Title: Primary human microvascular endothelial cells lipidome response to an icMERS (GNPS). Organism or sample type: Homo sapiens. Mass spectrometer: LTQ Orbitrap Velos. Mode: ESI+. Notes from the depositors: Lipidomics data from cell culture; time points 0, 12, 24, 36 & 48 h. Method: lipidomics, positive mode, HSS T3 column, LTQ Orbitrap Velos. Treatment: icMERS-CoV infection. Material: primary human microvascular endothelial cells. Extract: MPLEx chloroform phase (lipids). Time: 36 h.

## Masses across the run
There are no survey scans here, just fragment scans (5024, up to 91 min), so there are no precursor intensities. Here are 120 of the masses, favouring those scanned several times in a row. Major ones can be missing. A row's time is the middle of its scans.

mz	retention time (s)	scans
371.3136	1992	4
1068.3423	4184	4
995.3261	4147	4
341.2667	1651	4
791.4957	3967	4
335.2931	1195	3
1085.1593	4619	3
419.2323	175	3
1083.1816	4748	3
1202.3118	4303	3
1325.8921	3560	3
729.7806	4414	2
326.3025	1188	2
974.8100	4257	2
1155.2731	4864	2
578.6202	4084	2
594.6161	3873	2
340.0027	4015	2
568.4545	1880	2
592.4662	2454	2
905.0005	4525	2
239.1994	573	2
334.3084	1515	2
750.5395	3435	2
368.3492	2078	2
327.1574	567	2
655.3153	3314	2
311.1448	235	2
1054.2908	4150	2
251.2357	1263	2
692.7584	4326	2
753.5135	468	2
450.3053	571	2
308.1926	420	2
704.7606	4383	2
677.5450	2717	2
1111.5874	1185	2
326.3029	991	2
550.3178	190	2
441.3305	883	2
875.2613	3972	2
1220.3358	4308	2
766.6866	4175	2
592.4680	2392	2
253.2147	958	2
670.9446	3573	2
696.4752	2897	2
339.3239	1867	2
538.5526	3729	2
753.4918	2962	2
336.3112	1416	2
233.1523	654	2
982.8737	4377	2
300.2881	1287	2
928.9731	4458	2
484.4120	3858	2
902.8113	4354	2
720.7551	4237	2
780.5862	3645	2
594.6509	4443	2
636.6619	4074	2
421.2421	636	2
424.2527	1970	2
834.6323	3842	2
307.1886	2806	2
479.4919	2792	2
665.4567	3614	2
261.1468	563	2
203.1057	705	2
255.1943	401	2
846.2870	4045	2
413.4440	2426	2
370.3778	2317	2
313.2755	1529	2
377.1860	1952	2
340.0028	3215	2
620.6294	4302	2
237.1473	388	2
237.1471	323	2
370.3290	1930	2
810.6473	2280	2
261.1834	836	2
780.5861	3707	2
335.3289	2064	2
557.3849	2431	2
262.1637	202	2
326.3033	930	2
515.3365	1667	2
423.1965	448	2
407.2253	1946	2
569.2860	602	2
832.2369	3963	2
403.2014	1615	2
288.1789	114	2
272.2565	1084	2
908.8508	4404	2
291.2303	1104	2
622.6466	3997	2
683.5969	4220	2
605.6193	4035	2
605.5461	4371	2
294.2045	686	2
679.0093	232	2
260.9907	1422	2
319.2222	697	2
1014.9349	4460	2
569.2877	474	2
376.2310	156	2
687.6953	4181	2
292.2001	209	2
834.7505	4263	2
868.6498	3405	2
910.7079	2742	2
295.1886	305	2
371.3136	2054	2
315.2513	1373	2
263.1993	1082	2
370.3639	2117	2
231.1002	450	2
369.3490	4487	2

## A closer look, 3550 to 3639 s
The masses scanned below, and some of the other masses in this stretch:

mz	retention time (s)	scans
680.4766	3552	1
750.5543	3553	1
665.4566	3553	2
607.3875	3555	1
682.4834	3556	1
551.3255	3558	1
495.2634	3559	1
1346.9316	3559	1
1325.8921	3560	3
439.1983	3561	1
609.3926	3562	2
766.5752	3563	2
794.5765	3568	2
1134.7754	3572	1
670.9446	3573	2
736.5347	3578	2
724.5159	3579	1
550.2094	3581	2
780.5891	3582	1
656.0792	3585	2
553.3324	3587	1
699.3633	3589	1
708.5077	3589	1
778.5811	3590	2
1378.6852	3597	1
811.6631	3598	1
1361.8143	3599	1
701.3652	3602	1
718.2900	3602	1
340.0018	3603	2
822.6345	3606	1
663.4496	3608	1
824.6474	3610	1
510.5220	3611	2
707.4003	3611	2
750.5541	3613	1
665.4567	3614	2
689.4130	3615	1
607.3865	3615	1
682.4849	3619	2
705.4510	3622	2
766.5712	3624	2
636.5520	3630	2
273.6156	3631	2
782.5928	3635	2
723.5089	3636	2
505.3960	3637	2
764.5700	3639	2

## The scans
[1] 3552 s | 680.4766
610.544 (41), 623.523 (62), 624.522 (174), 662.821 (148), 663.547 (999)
Ion formula probably C42H67NO4P+. Another ion of the same compound would help confirm this. Much of the strong signal is not assigned to this ion.

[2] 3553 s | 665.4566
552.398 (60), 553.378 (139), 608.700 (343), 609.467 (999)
Ion formula C42H64O4P+; adduct and structure open. What was isolated is the M+2 isotope of that ion.

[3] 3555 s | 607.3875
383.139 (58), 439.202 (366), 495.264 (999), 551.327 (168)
Ion C38H56O4P+, likely [M+H]+ of C38H55O4P; structure open. Estimated probability 0.88. Likely class: Organic phosphoric acids and derivatives.
Assigned peaks:
383.139 = C22H24O4P+
439.202 = C26H32O4P+
495.264 = C30H40O4P+
551.327 = C34H48O4P+
Candidates for C38H55O4P [M+H]+, with the chance of each:
CC(C)(C)c1ccc(OP(=O)(Oc2ccc(C(C)(C)C)cc2C(C)(C)C)Oc2ccc(C(C)(C)C)cc2C(C)(C)C)cc1 (in silico) 0.16
(2-tert-butylphenyl) bis(2,4-ditert-butylphenyl) phosphate, CC(C)(C)c1ccc(OP(=O)(Oc2ccccc2C(C)(C)C)Oc2ccc(C(C)(C)C)cc2C(C)(C)C)c(C(C)(C)C)c1 0.04
something else 0.80

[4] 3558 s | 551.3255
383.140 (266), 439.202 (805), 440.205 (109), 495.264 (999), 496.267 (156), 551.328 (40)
Tentatively bis(2,4-ditert-butylphenyl) phenyl phosphate, CC(C)(C)c1ccc(OP(=O)(Oc2ccccc2)Oc2ccc(C(C)(C)C)cc2C(C)(C)C)c(C(C)(C)C)c1 (C34H47O4P, [M+H]+). Estimated probability 0.54. Likely class: Organic phosphoric acids and derivatives.
Assigned peaks:
383.140 = C22H24O4P+
439.202 = C26H32O4P+
495.264 = C30H40O4P+
551.328 = precursor
Candidates for C34H47O4P [M+H]+, with the chance of each:
bis(2,4-ditert-butylphenyl) phenyl phosphate, CC(C)(C)c1ccc(OP(=O)(Oc2ccccc2)Oc2ccc(C(C)(C)C)cc2C(C)(C)C)c(C(C)(C)C)c1 0.54
something else 0.46

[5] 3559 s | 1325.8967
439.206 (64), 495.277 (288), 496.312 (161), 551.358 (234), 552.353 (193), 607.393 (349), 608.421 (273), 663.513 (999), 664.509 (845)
Ion formula C84H127O8P2+; adduct and structure open. Another ion of the same compound would help confirm this. Much of the strong signal is not assigned to this ion.

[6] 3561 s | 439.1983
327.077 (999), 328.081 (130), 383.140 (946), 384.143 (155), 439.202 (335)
Ion C26H32O4P+, likely [M+H]+ of C26H31O4P; structure open. Estimated probability 0.78.
Assigned peaks:
327.077 = C18H16O4P+
383.140 = C22H24O4P+
439.202 = precursor

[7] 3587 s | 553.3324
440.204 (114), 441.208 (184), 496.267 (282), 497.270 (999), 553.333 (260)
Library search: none. Formula candidates: C28H50NaO9+ 0.32. Losses from the precursor: C4H8 to 497.270.

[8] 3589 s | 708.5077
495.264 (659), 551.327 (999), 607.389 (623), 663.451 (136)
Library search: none. Formula candidates: C44H71NO4P+ 0.15. Losses from the precursor: C2H7N to 663.451.

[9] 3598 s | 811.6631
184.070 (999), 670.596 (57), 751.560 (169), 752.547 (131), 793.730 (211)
Ion formula probably C47H92N2O6P+. A better scan would help confirm this.

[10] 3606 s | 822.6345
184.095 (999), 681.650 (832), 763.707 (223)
Ion formula probably C48H89NO7P+. A better scan would help confirm this. Estimated probability 0.70.
Assigned peaks:
184.095 = C9H14NO3+
681.650 = C47H85O2+

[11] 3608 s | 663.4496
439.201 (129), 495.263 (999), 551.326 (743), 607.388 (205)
[M+H]+ of C42H63O4P; probably Tris(2,4-di-tert-butylphenyl)phosphate, CC(C)(C)c1ccc(OP(=O)(Oc2ccc(C(C)(C)C)cc2C(C)(C)C)Oc2ccc(C(C)(C)C)cc2C(C)(C)C)c(C(C)(C)C)c1 or a near isomer. Estimated probability 0.75. Likely class: Organic phosphoric acids and derivatives.
Assigned peaks:
439.201 = C26H32O4P+
495.263 = C30H40O4P+
551.326 = C34H48O4P+
607.388 = C38H56O4P+
Candidates for C42H63O4P [M+H]+, with the chance of each:
Tris(2,4-di-tert-butylphenyl)phosphate, CC(C)(C)c1ccc(OP(=O)(Oc2ccc(C(C)(C)C)cc2C(C)(C)C)Oc2ccc(C(C)(C)C)cc2C(C)(C)C)c(C(C)(C)C)c1 0.40
tris(3,5-ditert-butylphenyl) phosphate, CC(C)(C)c1cc(OP(=O)(Oc2cc(C(C)(C)C)cc(C(C)(C)C)c2)Oc2cc(C(C)(C)C)cc(C(C)(C)C)c2)cc(C(C)(C)C)c1 0.04
something else 0.56

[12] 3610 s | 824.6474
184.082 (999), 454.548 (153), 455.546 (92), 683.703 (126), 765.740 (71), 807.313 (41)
Ion formula C48H91NO7P+; adduct and structure open. A better scan would help confirm this.

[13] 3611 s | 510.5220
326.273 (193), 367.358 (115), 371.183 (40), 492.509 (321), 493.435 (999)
Ion formula probably C33H68NO2+. Much of the strong signal is not assigned to this ion.

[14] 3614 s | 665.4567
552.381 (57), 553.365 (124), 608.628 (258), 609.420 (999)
Tentatively Tris(2,4-di-tert-butylphenyl)phosphate, CC(C)(C)c1ccc(OP(=O)(Oc2ccc(C(C)(C)C)cc2C(C)(C)C)Oc2ccc(C(C)(C)C)cc2C(C)(C)C)c(C(C)(C)C)c1 (C42H63O4P, [M+H]+). What was isolated is the M+2 isotope of that ion. Estimated probability 0.67.

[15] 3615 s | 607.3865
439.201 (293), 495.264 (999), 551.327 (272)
Ion C38H56O4P+, likely [M+H]+ of C38H55O4P; structure open. Estimated probability 0.88. Likely class: Organic phosphoric acids and derivatives.
Assigned peaks:
439.201 = C26H32O4P+
495.264 = C30H40O4P+
551.327 = C34H48O4P+
Candidates for C38H55O4P [M+H]+, with the chance of each:
CC(C)(C)c1ccc(OP(=O)(Oc2ccc(C(C)(C)C)cc2C(C)(C)C)Oc2ccc(C(C)(C)C)cc2C(C)(C)C)cc1 (in silico) 0.16
(2-tert-butylphenyl) bis(2,4-ditert-butylphenyl) phosphate, CC(C)(C)c1ccc(OP(=O)(Oc2ccccc2C(C)(C)C)Oc2ccc(C(C)(C)C)cc2C(C)(C)C)c(C(C)(C)C)c1 0.04
something else 0.80

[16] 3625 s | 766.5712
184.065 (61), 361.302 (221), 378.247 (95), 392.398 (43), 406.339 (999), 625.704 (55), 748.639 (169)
Ion formula probably C44H81NO7P+. A better scan would help confirm this.

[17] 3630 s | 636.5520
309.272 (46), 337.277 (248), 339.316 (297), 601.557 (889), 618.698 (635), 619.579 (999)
Ion formula probably C39H74NO5+. A better scan would help confirm this. Much of the strong signal is not assigned to this ion.

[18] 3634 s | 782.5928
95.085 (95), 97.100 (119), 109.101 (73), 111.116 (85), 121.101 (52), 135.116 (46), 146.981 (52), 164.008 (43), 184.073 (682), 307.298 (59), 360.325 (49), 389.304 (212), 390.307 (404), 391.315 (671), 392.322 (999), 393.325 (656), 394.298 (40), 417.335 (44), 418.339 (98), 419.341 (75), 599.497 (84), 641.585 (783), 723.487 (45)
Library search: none. Formula: undetermined. Small ions: 121.101 C9H13+, 111.116 C8H15+, 109.101 C8H13+, 97.100 C7H13+, 95.085 C7H11+.

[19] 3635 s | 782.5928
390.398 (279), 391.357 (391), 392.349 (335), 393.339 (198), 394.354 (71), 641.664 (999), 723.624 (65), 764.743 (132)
Ion formula probably C45H83NO7P+. What was isolated is the M+2 isotope of that ion.

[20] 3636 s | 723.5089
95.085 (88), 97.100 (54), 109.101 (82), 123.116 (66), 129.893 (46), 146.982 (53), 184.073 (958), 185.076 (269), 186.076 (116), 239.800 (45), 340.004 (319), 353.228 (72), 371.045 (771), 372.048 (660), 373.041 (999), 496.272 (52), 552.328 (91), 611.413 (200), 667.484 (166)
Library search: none. Formula: undetermined. Small ions: 123.116 C9H15+, 109.101 C8H13+, 97.100 C7H13+, 95.085 C7H11+.

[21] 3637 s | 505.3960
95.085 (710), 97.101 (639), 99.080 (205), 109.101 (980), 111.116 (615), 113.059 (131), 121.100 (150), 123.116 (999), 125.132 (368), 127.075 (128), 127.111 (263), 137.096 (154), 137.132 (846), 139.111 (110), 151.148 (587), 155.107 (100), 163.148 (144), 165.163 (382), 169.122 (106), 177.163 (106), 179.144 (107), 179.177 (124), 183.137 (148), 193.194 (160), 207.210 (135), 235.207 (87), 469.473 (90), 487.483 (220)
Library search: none. Formula candidates: C30H53N2O4+ 0.42. Small ions: 169.122 C10H17O2+, 165.163 C12H21+, 163.148 C12H19+, 151.148 C11H19+, 139.111 C9H15O+, 137.132 C10H17+, 137.096 C9H13O+, 127.111 C8H15O+, 127.075 C7H11O2+, 125.132 C9H17+, 123.116 C9H15+, 121.100 C9H13+, 111.116 C8H15+, 109.101 C8H13+, 99.080 C6H11O+, 97.101 C7H13+, 95.085 C7H11+.

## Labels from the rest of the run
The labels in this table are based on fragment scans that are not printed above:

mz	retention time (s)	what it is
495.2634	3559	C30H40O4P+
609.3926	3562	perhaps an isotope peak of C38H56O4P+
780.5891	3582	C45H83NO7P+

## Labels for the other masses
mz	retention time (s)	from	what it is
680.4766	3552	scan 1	tentatively C42H67NO4P+ (the spectrum may be mixed)
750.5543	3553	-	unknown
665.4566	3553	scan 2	perhaps an isotope peak of C42H64O4P+
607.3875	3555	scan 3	probably C38H55O4P [M+H]+
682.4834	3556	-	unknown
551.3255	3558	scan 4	tentatively bis(2,4-ditert-butylphenyl) phenyl phosphate, C34H47O4P [M+H]+, usually a lab contaminant
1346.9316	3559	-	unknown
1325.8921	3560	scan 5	probably C84H127O8P2+ (the spectrum may be mixed)
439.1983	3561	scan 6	probably C26H31O4P [M+H]+
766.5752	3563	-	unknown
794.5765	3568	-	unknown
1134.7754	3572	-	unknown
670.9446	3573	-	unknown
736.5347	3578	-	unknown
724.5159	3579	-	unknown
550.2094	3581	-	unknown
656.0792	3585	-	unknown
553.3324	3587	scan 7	unknown
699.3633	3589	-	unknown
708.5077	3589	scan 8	unknown
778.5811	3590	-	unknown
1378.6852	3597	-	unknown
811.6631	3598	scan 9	tentatively C47H92N2O6P+
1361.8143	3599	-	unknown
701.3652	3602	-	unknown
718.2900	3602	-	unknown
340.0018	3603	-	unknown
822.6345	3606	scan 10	tentatively C48H89NO7P+
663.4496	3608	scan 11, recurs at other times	likely Tris(2,4-di-tert-butylphenyl)phosphate or an isomer, C42H63O4P [M+H]+, usually a lab contaminant (perhaps background, or a peak's tail)
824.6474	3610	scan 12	probably C48H91NO7P+
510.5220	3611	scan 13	tentatively C33H68NO2+ (the spectrum may be mixed)
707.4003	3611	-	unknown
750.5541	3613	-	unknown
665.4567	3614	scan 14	perhaps an isotope peak of C42H64O4P+
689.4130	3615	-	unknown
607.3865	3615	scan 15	probably C38H55O4P [M+H]+
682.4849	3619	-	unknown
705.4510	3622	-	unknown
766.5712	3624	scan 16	tentatively C44H81NO7P+
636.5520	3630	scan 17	tentatively C39H74NO5+ (the spectrum may be mixed)
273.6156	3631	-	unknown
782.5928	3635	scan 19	perhaps an isotope peak of C45H83NO7P+
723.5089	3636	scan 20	unknown
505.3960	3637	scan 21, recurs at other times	unknown (perhaps background, or a peak's tail)
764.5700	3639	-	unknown